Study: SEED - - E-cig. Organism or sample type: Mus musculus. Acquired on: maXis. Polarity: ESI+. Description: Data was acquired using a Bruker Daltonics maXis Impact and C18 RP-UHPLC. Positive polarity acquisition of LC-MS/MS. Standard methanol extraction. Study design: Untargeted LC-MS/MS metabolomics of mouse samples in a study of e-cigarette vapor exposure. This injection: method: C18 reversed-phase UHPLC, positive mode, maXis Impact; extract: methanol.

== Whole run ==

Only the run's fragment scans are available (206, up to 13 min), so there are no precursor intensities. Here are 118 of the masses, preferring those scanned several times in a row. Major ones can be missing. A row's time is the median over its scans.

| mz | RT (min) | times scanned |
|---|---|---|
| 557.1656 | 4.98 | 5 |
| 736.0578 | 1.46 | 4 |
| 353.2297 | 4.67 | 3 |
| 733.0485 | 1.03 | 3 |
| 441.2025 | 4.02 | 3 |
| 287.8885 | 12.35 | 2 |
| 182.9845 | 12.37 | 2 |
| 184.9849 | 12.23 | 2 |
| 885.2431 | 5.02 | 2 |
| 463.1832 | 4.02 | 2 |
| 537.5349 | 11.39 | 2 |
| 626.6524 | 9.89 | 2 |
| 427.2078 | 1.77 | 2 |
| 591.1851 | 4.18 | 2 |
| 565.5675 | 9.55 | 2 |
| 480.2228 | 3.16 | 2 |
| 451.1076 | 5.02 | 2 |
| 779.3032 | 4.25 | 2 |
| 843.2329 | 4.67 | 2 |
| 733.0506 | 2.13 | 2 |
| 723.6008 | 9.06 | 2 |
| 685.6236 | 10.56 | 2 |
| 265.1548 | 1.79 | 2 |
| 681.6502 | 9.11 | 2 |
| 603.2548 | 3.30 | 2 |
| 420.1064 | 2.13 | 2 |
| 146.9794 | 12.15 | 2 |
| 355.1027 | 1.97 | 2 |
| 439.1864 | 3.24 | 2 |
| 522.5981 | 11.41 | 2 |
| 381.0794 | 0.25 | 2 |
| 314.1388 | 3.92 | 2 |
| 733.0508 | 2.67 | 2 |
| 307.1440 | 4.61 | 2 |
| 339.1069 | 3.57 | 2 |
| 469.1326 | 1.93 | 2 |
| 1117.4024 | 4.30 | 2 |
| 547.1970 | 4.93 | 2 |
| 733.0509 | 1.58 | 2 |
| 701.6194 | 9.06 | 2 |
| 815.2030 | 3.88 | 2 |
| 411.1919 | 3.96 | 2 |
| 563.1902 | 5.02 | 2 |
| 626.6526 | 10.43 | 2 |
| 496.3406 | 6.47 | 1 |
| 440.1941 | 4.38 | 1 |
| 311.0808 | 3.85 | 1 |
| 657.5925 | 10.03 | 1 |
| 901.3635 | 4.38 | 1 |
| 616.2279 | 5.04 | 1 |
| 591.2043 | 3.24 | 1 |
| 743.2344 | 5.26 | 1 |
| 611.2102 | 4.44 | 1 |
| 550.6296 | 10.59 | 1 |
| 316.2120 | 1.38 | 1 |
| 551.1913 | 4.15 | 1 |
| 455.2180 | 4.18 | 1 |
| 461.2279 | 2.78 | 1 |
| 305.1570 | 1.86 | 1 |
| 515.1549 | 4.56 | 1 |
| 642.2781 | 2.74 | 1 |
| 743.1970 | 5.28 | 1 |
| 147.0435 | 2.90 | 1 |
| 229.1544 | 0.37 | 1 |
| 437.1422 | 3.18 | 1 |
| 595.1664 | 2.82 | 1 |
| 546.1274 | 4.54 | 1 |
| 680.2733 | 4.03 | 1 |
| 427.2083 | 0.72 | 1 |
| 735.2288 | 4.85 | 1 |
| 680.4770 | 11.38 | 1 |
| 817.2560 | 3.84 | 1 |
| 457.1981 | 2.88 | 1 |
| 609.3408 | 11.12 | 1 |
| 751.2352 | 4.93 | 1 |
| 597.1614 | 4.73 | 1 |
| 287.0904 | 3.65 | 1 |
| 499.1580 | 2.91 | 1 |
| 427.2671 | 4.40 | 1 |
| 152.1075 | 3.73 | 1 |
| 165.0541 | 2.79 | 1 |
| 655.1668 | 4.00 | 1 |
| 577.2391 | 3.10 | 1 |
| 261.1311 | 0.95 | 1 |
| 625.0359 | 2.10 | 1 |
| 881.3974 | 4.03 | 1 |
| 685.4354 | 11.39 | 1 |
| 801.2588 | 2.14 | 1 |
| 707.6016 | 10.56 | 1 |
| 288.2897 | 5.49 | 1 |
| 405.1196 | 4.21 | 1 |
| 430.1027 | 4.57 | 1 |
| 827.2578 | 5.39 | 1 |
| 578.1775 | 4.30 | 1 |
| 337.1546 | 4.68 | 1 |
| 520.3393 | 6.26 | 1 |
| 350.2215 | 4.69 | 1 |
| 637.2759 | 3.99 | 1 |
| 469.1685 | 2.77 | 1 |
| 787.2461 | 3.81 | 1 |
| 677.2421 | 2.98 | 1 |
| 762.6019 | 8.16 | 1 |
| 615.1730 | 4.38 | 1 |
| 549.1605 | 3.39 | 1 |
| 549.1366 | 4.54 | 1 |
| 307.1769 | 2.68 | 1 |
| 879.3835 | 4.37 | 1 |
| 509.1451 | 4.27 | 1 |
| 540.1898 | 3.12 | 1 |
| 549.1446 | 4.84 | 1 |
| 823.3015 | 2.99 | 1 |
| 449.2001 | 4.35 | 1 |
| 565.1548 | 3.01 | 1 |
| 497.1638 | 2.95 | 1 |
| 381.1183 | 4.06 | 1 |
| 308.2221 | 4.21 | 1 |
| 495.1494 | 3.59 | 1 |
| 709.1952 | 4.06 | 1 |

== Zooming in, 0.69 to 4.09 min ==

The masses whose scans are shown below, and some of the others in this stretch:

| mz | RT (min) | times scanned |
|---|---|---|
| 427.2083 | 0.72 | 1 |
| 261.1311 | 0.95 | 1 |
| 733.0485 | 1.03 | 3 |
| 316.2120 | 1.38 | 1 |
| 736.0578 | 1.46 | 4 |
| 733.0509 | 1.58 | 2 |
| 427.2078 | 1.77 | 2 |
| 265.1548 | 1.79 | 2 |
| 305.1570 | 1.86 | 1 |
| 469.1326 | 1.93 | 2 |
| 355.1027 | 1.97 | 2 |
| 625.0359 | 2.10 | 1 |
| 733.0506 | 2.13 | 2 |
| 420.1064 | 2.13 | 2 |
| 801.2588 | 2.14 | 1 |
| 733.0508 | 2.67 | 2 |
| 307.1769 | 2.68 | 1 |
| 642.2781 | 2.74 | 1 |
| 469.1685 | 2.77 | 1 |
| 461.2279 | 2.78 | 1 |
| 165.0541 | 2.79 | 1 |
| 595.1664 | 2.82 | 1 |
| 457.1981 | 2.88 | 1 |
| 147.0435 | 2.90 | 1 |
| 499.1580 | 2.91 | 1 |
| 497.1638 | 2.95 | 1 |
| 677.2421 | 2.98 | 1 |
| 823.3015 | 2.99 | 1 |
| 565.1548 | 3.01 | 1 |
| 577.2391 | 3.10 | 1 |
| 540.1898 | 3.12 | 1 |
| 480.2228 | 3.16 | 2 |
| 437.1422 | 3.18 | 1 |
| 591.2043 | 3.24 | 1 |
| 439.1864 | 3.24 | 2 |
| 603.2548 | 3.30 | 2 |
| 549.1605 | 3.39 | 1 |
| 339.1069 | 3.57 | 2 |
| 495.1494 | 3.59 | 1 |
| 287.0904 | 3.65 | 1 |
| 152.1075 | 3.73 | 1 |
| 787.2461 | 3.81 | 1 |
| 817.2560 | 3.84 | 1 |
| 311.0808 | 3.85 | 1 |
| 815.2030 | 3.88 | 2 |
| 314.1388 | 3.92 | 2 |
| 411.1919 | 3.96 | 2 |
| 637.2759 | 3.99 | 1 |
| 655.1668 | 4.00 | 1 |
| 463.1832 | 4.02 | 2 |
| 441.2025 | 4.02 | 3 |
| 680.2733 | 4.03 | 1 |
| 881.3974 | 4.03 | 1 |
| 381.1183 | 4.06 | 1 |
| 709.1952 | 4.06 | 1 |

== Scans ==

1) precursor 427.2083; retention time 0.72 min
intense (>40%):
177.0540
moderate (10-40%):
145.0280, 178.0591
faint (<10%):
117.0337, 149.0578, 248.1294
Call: C20H31N2O8+; most likely C20H30N2O8 as [M+H]+. No structure assigned. Estimated probability 0.93. Likely class: Cinnamic acids and derivatives.
Peak formulas, by exact mass: m/z 177.0540 C10H9O3+; m/z 145.0280 C9H5O2+
Structure candidates for C20H30N2O8 [M+H]+, most likely first: COc1cc(C=CC(=O)NCCCCNCC(=O)C(O)C(O)C(O)CO)ccc1O (in silico): 0.21; not listed: 0.79

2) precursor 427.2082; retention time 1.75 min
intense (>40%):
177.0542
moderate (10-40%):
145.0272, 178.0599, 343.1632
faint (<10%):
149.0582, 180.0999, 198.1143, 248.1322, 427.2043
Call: C20H31N2O8+; most likely C20H30N2O8 as [M+H]+. No structure assigned. Estimated probability 0.95.
Peak formulas, by exact mass: m/z 427.2043 precursor; m/z 343.1632 C19H23N2O4+; m/z 177.0542 C10H9O3+; m/z 145.0272 C9H5O2+
Structure candidates for C20H30N2O8 [M+H]+, most likely first: COc1cc(C=CC(=O)NCCCCNCC(=O)C(O)C(O)C(O)CO)ccc1O (in silico): 0.21; not listed: 0.79

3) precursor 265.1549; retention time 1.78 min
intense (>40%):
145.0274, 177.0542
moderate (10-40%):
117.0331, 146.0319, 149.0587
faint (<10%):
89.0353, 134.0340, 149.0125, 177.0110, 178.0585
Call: C14H20N2O3, seen as [M+H]+. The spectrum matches Feruloylputrescine, COc1cc(C=CC(=O)NCCCCN)ccc1O (MSI level 2).
Peak formulas, by exact mass: m/z 177.0542 C10H9O3+ feruloyl acylium; m/z 149.0587 C9H9O2+ (piece *C=Cc1ccc(O)c(OC)c1); m/z 145.0274 C9H5O2+; m/z 117.0331 C8H5O+ (C6H16N2O2 lost); m/z 89.0353 C2H5N2O2+ (C12H16O lost)

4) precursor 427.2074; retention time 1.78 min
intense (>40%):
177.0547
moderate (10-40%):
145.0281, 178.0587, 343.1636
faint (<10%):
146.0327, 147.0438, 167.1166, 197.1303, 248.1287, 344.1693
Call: C20H31N2O8+; most likely C20H30N2O8 as [M+H]+. No structure assigned. Estimated probability 0.95. Likely class: Cinnamic acids and derivatives.
Peak formulas, by exact mass: m/z 343.1636 C19H23N2O4+; m/z 248.1287 C14H18NO3+ (C6H13NO5 lost); m/z 177.0547 C10H9O3+; m/z 147.0438 C9H7O2+; m/z 145.0281 C9H5O2+
Structure candidates for C20H30N2O8 [M+H]+, most likely first: COc1cc(C=CC(=O)NCCCCNCC(=O)C(O)C(O)C(O)CO)ccc1O (in silico): 0.21; not listed: 0.79

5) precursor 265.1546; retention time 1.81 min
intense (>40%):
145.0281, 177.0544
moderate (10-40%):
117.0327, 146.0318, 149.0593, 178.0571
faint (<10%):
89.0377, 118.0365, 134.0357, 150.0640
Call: [M+H]+ of Feruloylputrescine (C14H20N2O3); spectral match. COc1cc(C=CC(=O)NCCCCN)ccc1O.
Peak formulas, by exact mass: m/z 177.0544 C10H9O3+ feruloyl acylium; m/z 149.0593 C9H9O2+ (piece *C=Cc1ccc(O)c(OC)c1); m/z 145.0281 C9H5O2+; m/z 117.0327 C8H5O+ (C6H16N2O2 lost); m/z 89.0377 C7H5+ (C7H16N2O3 lost)

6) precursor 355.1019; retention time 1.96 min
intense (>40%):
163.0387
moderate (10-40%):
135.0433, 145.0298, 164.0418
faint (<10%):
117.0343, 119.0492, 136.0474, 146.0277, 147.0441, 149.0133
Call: Neutral formula C16H18O9 ([M+H]+); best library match Chlorogenic Acid, SMILES O=C(C=Cc1ccc(O)c(O)c1)OC1CC(O)(C(=O)O)CC(O)C1O. The isomer Cryptochlorogenic acid (O=C(C=Cc1ccc(O)c(O)c1)OC1C(O)CC(O)(C(=O)O)CC1O) fits about as well.
Peak formulas, by exact mass: m/z 163.0387 C9H7O3+ (C7H12O6 lost); m/z 135.0433 C8H7O2+; m/z 117.0343 C8H5O+

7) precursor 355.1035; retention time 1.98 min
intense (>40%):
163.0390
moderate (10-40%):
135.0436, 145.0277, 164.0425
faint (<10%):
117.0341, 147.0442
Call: Chlorogenic Acid, C16H18O9, [M+H]+, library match (level 2). SMILES O=C(C=Cc1ccc(O)c(O)c1)OC1CC(O)(C(=O)O)CC(O)C1O Could also be Cryptochlorogenic acid (O=C(C=Cc1ccc(O)c(O)c1)OC1C(O)CC(O)(C(=O)O)CC1O). Belongs to Organic oxygen compounds / Organooxygen compounds.
Peak formulas, by exact mass: m/z 163.0390 C9H7O3+ (C7H12O6 lost); m/z 145.0277 C9H5O2+; m/z 135.0436 C8H7O2+; m/z 117.0341 C8H5O+

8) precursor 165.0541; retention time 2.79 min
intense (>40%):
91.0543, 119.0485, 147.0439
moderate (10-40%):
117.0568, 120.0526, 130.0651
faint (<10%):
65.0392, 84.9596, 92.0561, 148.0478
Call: Composition C9H9O3+; not identified further. Estimated probability 1.00. Likely class: Cinnamic acids and derivatives.
Peak formulas, by exact mass: m/z 147.0439 C9H7O2+ (H2O lost); m/z 119.0485 C8H7O+ (CH2O2 lost); m/z 91.0543 C7H7+ (C2H2O3 lost)

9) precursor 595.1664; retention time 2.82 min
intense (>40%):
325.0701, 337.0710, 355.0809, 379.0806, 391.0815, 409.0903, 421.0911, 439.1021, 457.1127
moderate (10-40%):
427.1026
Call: Vicenin 2, C27H30O15, [M+H]+, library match (level 2). SMILES OC1C(O)C(CO)OC(c2c(O)c(C3OC(CO)C(O)C(O)C3O)c(O)c3c(=O)cc(-c4ccc(O)cc4)oc23)C1O The spectrum does not separate it from 5,7-dihydroxy-3-(4-hydroxyphenyl)-6,8-bis[3,4,5-trihydroxy-6-(hydroxymethyl)oxan-2-yl]chromen-4-one (O=c1c(-c2ccc(O)cc2)coc2c(C3OC(CO)C(O)C(O)C3O)c(O)c(C3OC(CO)C(O)C(O)C3O)c(O)c12).
Peak formulas, by exact mass: m/z 457.1127 C23H21O10+ (C4H10O5 lost); m/z 427.1026 C22H19O9+ (C5H12O6 lost); m/z 355.0809 C19H15O7+; m/z 337.0710 C19H13O6+; m/z 325.0701 C18H13O6+

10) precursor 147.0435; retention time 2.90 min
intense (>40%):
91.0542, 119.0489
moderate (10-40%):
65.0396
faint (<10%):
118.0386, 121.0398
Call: Composition C9H7O2+; not identified further. Estimated probability 1.00.
Peak formulas, by exact mass: m/z 119.0489 C8H7O+ (CO lost); m/z 91.0542 C7H7+ (C2O2 lost); m/z 65.0396 C5H5+ (C4H2O2 lost)

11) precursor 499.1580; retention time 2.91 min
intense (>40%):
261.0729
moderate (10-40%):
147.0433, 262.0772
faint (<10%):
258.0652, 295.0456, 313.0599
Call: Composition C24H28NaO10+; not identified further. Estimated probability 0.99.
Peak formulas, by exact mass: m/z 261.0729 C12H14NaO5+; m/z 147.0433 C9H7O2+

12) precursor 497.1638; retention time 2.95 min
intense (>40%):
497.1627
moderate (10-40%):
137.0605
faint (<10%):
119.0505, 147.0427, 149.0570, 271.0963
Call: Composition C23H29O12+; not identified further. Estimated probability 0.94.
Peak formulas, by exact mass: m/z 497.1627 precursor; m/z 271.0963 C16H15O4+; m/z 147.0427 C9H7O2+; m/z 137.0605 C8H9O2+

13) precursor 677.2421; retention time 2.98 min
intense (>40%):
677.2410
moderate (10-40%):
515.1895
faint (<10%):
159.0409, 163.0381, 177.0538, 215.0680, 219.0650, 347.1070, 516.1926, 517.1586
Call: Best ion formula, uncertain: C31H42NaO15+. Estimated probability 0.50.
Peak formulas, by exact mass: m/z 677.2410 precursor; m/z 517.1586 C22H29O14+ (C9H13NaO lost); m/z 219.0650 C12H11O4+; m/z 177.0538 C10H9O3+; m/z 163.0381 C9H7O3+; m/z 159.0409 C8H8NaO2+

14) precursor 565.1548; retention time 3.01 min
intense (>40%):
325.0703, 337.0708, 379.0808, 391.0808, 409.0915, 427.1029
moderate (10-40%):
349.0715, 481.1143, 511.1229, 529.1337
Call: Composition C26H29O14+; not identified further. Estimated probability 1.00. Likely class: Flavonoids.
Peak formulas, by exact mass: m/z 529.1337 C26H25O12+ (2 H2O lost); m/z 511.1229 C26H23O11+ (3 H2O lost); m/z 481.1143 C25H21O10+; m/z 427.1029 C22H19O9+ (C4H10O5 lost); m/z 337.0708 C19H13O6+; m/z 325.0703 C18H13O6+

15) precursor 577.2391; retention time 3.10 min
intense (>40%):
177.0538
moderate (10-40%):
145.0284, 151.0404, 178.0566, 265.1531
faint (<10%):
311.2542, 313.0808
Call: C28H37N2O11+; most likely C28H36N2O11 as [M+H]+. No structure assigned. Estimated probability 0.96.
Peak formulas, by exact mass: m/z 313.0808 C16H13N2O5+; m/z 265.1531 C14H21N2O3+; m/z 177.0538 C10H9O3+; m/z 145.0284 C9H5O2+

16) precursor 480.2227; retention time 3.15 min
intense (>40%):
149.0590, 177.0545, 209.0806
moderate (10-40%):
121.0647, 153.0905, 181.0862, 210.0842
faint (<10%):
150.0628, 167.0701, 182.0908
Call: C24H34NO9+; most likely C24H30O9 as [M+NH4]+. No structure assigned. Estimated probability 0.96.
Peak formulas, by exact mass: m/z 209.0806 C11H13O4+; m/z 181.0862 C10H13O3+; m/z 177.0545 C10H9O3+; m/z 167.0701 C9H11O3+; m/z 153.0905 C9H13O2+; m/z 149.0590 C9H9O2+; m/z 121.0647 C8H9O+

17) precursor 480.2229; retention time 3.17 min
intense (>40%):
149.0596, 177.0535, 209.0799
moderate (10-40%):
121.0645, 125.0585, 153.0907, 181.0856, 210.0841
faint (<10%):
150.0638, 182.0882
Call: C24H34NO9+; most likely C24H30O9 as [M+NH4]+. No structure assigned. Estimated probability 0.96.
Peak formulas, by exact mass: m/z 209.0799 C11H13O4+; m/z 181.0856 C10H13O3+; m/z 177.0535 C10H9O3+; m/z 153.0907 C9H13O2+; m/z 149.0596 C9H9O2+; m/z 125.0585 C7H9O2+; m/z 121.0645 C8H9O+

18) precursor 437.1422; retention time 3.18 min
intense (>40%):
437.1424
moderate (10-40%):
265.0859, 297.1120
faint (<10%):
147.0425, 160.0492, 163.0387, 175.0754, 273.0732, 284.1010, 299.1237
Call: Ranked ion formulas (unconfirmed): C19H26NaO10+, score 0.44.

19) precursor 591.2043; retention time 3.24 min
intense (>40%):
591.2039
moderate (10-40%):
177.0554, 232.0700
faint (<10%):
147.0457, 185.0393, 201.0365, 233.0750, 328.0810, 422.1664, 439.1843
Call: Best ion formula, uncertain: C27H36NaO13+. The call may need more than this one scan. Estimated probability 0.59.
Peak formulas, by exact mass: m/z 591.2039 precursor; m/z 201.0365 C6H10NaO6+; m/z 177.0554 C10H9O3+
Structure candidates for C27H36O13 [M+Na]+, most likely first: Guaiacylglycerol beta-sinapyl ether 7-O-glucoside, COc1cc(C(OC2OC(CO)C(O)C(O)C2O)C(CO)Oc2c(OC)cc(C=CCO)cc2OC)ccc1O: 0.34; COc1cc(C=CCO)ccc1OC(CO)C(OC1OC(CO)C(O)C(O)C1O)c1cc(OC)c(O)c(OC)c1: 0.04; not listed: 0.62

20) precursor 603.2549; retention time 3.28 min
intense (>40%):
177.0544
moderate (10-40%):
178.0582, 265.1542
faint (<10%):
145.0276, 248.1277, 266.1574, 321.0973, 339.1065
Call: Composition C30H39N2O11+; not identified further. Estimated probability 0.99.
Peak formulas, by exact mass: m/z 265.1542 C14H21N2O3+; m/z 177.0544 C10H9O3+; m/z 145.0276 C9H5O2+

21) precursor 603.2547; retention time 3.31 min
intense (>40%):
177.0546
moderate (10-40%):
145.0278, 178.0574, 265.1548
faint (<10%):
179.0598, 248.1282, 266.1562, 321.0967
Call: Composition C30H39N2O11+; not identified further. Estimated probability 0.99.
Peak formulas, by exact mass: m/z 265.1548 C14H21N2O3+; m/z 177.0546 C10H9O3+; m/z 145.0278 C9H5O2+

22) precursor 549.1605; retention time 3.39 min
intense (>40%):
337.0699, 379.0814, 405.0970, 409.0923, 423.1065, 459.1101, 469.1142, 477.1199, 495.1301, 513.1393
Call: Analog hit: Isoschaftoside | O=c1cc(-c2ccc(O)cc2)oc2c(C3OC(CO)C(O)C(O)C3O)c(O)c(C3OCC(O)C(O)C3O)c(O)c12 | [M+H]+ | delta -15.9949 | -O. So [M+H]+ of C26H28O13. The scaffold is a hypothesis.
Peak formulas, by exact mass: m/z 513.1393 C26H25O11+ (2 H2O lost); m/z 495.1301 C26H23O10+ (3 H2O lost); m/z 477.1199 C26H21O9+; m/z 423.1065 C23H19O8+; m/z 405.0970 C23H17O7+; m/z 337.0699 C19H13O6+

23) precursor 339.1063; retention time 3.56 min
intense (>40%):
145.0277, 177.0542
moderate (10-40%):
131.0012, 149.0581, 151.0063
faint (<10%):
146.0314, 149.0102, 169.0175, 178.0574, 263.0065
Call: Composition C16H19O8+; not identified further. Estimated probability 0.99. Likely class: Cinnamic acids and derivatives.
Peak formulas, by exact mass: m/z 177.0542 C10H9O3+ (C6H10O5 lost); m/z 149.0581 C9H9O2+ (C7H10O6 lost); m/z 145.0277 C9H5O2+ (C7H14O6 lost)

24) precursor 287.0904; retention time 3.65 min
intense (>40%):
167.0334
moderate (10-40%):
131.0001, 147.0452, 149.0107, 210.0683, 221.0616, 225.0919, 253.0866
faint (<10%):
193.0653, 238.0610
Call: C16H15O5+; most likely C16H14O5 as [M+H]+. No structure assigned. Estimated probability 0.96. Likely class: Flavonoids.
Peak formulas, by exact mass: m/z 225.0919 C15H13O2+ (CH2O3 lost); m/z 193.0653 C14H9O+ (C2H6O4 lost); m/z 167.0334 C8H7O4+ (C8H8O lost); m/z 147.0452 C9H7O2+ (C7H8O3 lost)
Structure candidates for C16H14O5 [M+H]+, most likely first: Sakuranetin, COc1cc(O)c2c(c1)OC(c1ccc(O)cc1)CC2=O: 0.27; Helichrysetin, COc1cc(O)cc(O)c1C(=O)C=Cc1ccc(O)cc1: 0.10; COc1cc(O)cc2c1C(=O)CC(c1ccc(O)cc1)O2: 0.09; Poriol, Cc1c(O)cc2c(c1O)C(=O)CC(c1ccc(O)cc1)O2: 0.04; Dihydroechioidinin, COc1cc(O)c2c(c1)OC(c1ccccc1O)CC2=O: 0.04; not listed: 0.46

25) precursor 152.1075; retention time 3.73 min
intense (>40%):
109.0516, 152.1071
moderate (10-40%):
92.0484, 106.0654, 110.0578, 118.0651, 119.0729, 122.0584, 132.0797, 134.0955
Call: C9H14NO+; most likely C9H13NO as [M+H]+. No structure assigned. Estimated probability 1.00.
Peak formulas, by exact mass: m/z 152.1071 precursor; m/z 134.0955 C9H12N+ (H2O lost); m/z 122.0584 C7H8NO+ (C2H6 lost); m/z 118.0651 C8H8N+; m/z 106.0654 C7H8N+ (C2H6O lost); m/z 92.0484 C6H6N+ (C3H8O lost)
Structure candidates for C9H13NO [M+H]+, most likely first: 4-butyl-1H-pyridin-2-one, CCCCc1cc[nH]c(=O)c1: 0.14; 6-butyl-1H-pyridin-2-one, CCCCc1cccc(=O)[nH]1: 0.11; 4-butan-2-yl-1H-pyridin-2-one, CCC(C)c1cc[nH]c(=O)c1: 0.03; 6-butan-2-yl-1H-pyridin-2-one, CCC(C)c1cccc(=O)[nH]1: 0.03; not listed: 0.69

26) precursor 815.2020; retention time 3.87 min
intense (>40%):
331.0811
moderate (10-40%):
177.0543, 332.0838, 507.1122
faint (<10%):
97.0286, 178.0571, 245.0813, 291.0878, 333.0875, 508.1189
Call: [M+H]+ of C38H38O20: COc1cc(-c2cc(=O)c3c(O)cc(OC4OC(C(=O)O)C(O)C(O)C4OC4OC(COC(=O)C=Cc5ccc(O)cc5)C(O)C(O)C4O)cc3o2)cc(OC)c1O, or an isomer much like it. Estimated probability 0.92. Likely class: Flavonoids.
Peak formulas, by exact mass: m/z 507.1122 C23H23O13+; m/z 331.0811 C17H15O7+; m/z 177.0543 C10H9O3+

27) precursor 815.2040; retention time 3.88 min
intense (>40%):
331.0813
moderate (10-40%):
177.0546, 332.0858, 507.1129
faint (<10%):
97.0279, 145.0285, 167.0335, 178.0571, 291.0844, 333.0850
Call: [M+H]+ of C38H38O20; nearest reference COc1cc(-c2cc(=O)c3c(O)cc(OC4OC(C(=O)O)C(O)C(O)C4OC4OC(COC(=O)C=Cc5ccc(O)cc5)C(O)C(O)C4O)cc3o2)cc(OC)c1O, or a close isomer.
Peak formulas, by exact mass: m/z 507.1129 C23H23O13+; m/z 331.0813 C17H15O7+; m/z 291.0844 C15H15O6+; m/z 177.0546 C10H9O3+

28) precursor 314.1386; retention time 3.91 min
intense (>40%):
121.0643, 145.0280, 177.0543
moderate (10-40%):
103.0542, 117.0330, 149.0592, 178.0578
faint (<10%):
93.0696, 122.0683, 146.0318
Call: Neutral formula C18H19NO4 ([M+H]+); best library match feruloyltyramine, SMILES COc1cc(C=CC(=O)NCCc2ccc(O)cc2)ccc1O. Compound class: Benzenoids > Phenols.
Peak formulas, by exact mass: m/z 177.0543 C10H9O3+ feruloyl acylium; m/z 149.0592 C9H9O2+ (piece *C=Cc1ccc(O)c(OC)c1); m/z 145.0280 C9H5O2+ (C9H15NO2 lost); m/z 121.0643 C8H9O+ (piece *CCc1ccc(O)cc1); m/z 117.0330 C8H5O+ (C10H15NO3 lost); m/z 103.0542 C8H7+; m/z 93.0696 C7H9+

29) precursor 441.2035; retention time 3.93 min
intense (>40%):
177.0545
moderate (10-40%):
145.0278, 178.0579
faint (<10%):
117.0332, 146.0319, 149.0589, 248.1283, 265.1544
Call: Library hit: Diferuloyl putrescine; C24H28N2O6; [M+H]+; COc1cc(C=CC(=O)NCCCCNC(=O)C=Cc2ccc(O)c(OC)c2)ccc1O.
Peak formulas, by exact mass: m/z 265.1544 C14H21N2O3+ (piece *NCCCCNC(=O)C=Cc1ccc(O)c(OC)c1); m/z 248.1283 C14H18NO3+ (piece *CCCCNC(=O)C=Cc1ccc(O)c(OC)c1); m/z 177.0545 C10H9O3+ feruloyl acylium; m/z 149.0589 C9H9O2+ (piece *C=Cc1ccc(O)c(OC)c1); m/z 145.0278 C9H5O2+; m/z 117.0332 C8H5O+

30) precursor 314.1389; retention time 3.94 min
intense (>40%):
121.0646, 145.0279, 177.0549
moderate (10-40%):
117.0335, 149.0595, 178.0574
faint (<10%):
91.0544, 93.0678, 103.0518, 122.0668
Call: C18H19NO4, seen as [M+H]+. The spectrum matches feruloyltyramine, c1(O)ccc(C=CC(=O)NCCc2ccc(O)cc2)cc1OC (MSI level 2).
Peak formulas, by exact mass: m/z 177.0549 C10H9O3+ feruloyl acylium; m/z 149.0595 C9H9O2+ (piece *C=Cc1ccc(O)c(OC)c1); m/z 145.0279 C9H5O2+ (C9H15NO2 lost); m/z 121.0646 C8H9O+ (piece *CCc1ccc(O)cc1); m/z 117.0335 C8H5O+ (C10H15NO3 lost); m/z 91.0544 C7H7+ benzyl/tropylium

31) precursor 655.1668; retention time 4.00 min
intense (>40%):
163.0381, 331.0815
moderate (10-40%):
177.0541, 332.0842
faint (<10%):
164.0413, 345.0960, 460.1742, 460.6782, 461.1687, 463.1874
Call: C32H31O15+; most likely C32H30O15 as [M+H]+. No structure assigned. Estimated probability 0.82. Likely class: Flavonoids.
Peak formulas, by exact mass: m/z 345.0960 C18H17O7+; m/z 331.0815 C17H15O7+; m/z 177.0541 C10H9O3+; m/z 163.0381 C9H7O3+
Structure candidates for C32H31O15 [M]+, most likely first: Malvidin 3-(6''-p-caffeyglucoside), COc1cc(-c2[o+]c3cc(O)cc(O)c3cc2OC2OC(COC(=O)C=Cc3ccc(O)c(O)c3)C(O)C(O)C2O)cc(OC)c1O: 0.12; not listed: 0.88

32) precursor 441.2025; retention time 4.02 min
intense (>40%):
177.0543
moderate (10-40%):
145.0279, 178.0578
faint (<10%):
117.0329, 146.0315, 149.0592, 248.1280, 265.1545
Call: C24H28N2O6, seen as [M+H]+. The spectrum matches Diferuloyl putrescine, COc1cc(C=CC(=O)NCCCCNC(=O)C=Cc2ccc(O)c(OC)c2)ccc1O (MSI level 2).
Peak formulas, by exact mass: m/z 265.1545 C14H21N2O3+ (piece *NCCCCNC(=O)C=Cc1ccc(O)c(OC)c1); m/z 248.1280 C14H18NO3+ (piece *CCCCNC(=O)C=Cc1ccc(O)c(OC)c1); m/z 177.0543 C10H9O3+ feruloyl acylium; m/z 149.0592 C9H9O2+ (piece *C=Cc1ccc(O)c(OC)c1); m/z 145.0279 C9H5O2+; m/z 117.0329 C8H5O+

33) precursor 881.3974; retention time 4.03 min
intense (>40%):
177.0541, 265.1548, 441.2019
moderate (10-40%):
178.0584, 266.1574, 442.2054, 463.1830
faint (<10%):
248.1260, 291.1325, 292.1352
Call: Elutes with scan 29, and the two masses fit one molecule, C24H28N2O6, as [M+H]+ there and [2M+H]+ here. So this ion is probably C48H57N4O12+.
Peak formulas, by exact mass: m/z 291.1325 C15H19N2O4+; m/z 265.1548 C14H21N2O3+; m/z 177.0541 C10H9O3+

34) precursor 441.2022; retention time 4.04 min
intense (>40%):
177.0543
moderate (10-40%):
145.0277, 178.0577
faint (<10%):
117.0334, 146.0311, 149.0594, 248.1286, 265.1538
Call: [M+H]+ of Diferuloyl putrescine (C24H28N2O6); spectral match. C(=O)(C=Cc1ccc(O)c(OC)c1)NCCCCNC(=O)C=Cc1ccc(O)c(OC)c1. Belongs to Benzenoids / Phenols.
Peak formulas, by exact mass: m/z 265.1538 C14H21N2O3+ (piece *NCCCCNC(=O)C=Cc1ccc(O)c(OC)c1); m/z 248.1286 C14H18NO3+ (piece *CCCCNC(=O)C=Cc1ccc(O)c(OC)c1); m/z 177.0543 C10H9O3+ feruloyl acylium; m/z 149.0594 C9H9O2+ (piece *C=Cc1ccc(O)c(OC)c1); m/z 145.0277 C9H5O2+; m/z 117.0334 C8H5O+

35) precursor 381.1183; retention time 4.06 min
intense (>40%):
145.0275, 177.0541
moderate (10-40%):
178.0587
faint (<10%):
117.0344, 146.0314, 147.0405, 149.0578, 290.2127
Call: Composition C18H21O9+; not identified further. Estimated probability 0.96. Likely class: Cinnamic acids and derivatives.
Peak formulas, by exact mass: m/z 177.0541 C10H9O3+; m/z 145.0275 C9H5O2+

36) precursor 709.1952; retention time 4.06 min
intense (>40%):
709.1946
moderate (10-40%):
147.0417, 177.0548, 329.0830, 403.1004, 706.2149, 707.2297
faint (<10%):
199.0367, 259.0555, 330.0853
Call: C30H38NaO18+; most likely C30H38O18 as [M+Na]+. No structure assigned. Estimated probability 0.93.
Peak formulas, by exact mass: m/z 709.1946 precursor; m/z 199.0367 C10H8NaO3+; m/z 177.0548 C10H9O3+; m/z 147.0417 C7H8NaO2+
Structure candidates for C30H38O18 [M+Na]+, most likely first: COc1cc(C=CC(=O)OC2C(O)C(CO)OC2(COC(C)=O)OC2OC(COC(C)=O)C(O)C(OC(C)=O)C2OC(C)=O)ccc1O: 0.19; COc1cc(C=CC(=O)OCC2OC(COC(C)=O)(OC3OC(COC(C)=O)C(OC(C)=O)C(O)C3OC(C)=O)C(O)C2O)ccc1O: 0.17; not listed: 0.64

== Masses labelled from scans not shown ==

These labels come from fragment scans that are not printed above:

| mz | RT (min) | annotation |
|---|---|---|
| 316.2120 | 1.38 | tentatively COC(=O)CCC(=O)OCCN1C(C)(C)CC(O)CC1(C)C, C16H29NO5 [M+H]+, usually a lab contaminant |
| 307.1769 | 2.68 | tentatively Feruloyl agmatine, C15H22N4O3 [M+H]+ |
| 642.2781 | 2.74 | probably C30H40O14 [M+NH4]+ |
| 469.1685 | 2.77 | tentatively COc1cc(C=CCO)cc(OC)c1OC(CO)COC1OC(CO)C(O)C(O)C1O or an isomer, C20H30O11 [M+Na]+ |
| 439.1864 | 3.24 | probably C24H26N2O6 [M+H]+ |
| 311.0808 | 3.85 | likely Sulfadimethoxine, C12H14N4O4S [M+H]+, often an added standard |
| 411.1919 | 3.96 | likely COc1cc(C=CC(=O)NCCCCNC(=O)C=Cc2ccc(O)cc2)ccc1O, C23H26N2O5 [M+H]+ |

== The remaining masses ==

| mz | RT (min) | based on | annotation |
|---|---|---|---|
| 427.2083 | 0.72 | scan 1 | probably C20H30N2O8 [M+H]+ |
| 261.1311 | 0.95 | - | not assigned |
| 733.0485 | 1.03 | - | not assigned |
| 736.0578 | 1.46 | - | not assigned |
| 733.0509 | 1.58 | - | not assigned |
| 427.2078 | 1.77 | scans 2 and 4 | probably C20H30N2O8 [M+H]+ |
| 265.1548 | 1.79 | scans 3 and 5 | putatively Feruloylputrescine, C14H20N2O3 [M+H]+ |
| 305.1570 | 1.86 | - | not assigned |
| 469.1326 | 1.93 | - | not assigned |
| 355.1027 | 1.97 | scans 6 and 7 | putatively Chlorogenic Acid or an isomer, C16H18O9 [M+H]+ |
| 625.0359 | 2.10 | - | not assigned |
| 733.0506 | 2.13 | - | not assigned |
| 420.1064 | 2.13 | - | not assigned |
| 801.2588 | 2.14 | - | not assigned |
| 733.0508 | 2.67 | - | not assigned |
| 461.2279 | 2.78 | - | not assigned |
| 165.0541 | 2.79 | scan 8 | C9H9O3+ |
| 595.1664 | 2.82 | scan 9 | putatively Vicenin 2 or an isomer, C27H30O15 [M+H]+ |
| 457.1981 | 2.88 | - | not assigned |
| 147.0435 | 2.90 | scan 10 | C9H7O2+ |
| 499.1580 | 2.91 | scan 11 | C24H28NaO10+ |
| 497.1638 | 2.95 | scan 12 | C23H29O12+ |
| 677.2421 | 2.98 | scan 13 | tentatively C31H42NaO15+ |
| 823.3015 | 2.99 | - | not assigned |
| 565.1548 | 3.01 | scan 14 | C26H29O14+ |
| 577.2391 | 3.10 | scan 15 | probably C28H36N2O11 [M+H]+ |
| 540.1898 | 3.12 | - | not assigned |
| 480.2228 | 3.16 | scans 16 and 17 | probably C24H30O9 [M+NH4]+ |
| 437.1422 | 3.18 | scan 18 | not assigned |
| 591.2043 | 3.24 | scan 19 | tentatively C27H36NaO13+ |
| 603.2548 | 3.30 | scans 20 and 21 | C30H39N2O11+ |
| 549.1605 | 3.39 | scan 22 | probably C26H28O13 [M+H]+ |
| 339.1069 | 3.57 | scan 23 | C16H19O8+ |
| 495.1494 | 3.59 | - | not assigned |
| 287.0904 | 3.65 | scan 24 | probably C16H14O5 [M+H]+ |
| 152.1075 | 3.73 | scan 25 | probably C9H13NO [M+H]+ |
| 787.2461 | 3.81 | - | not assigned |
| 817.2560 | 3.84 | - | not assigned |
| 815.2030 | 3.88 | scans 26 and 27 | COc1cc(-c2cc(=O)c3c(O)cc(OC4OC(C(=O)O)C(O)C(O)C4OC4OC(COC(=O)C=Cc5ccc(O)cc5)C(O)C(O)C4O)cc3o2)cc(OC)c1O or an isomer, C38H38O20 [M+H]+ |
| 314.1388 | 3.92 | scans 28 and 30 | putatively feruloyltyramine, C18H19NO4 [M+H]+ |
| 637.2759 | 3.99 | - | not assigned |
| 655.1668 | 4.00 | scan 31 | probably C32H30O15 [M+H]+ |
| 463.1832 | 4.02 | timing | probably [M+Na]+ of the molecule that gives 441.2025 (putatively Diferuloyl putrescine) |
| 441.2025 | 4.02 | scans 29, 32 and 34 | putatively Diferuloyl putrescine, C24H28N2O6 [M+H]+ |
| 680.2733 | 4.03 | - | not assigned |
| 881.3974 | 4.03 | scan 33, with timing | probably [2M+H]+ of the molecule that gives 441.2025 (putatively Diferuloyl putrescine) |
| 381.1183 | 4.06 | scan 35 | C18H21O9+ |
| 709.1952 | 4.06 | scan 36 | probably C30H38O18 [M+Na]+ |

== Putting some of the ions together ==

- At 4.02 min, 3 masses probably come from one molecule, putatively Diferuloyl putrescine (C24H28N2O6): 441.2025 [M+H]+, 463.1832 [M+Na]+ and 881.3974 [2M+H]+.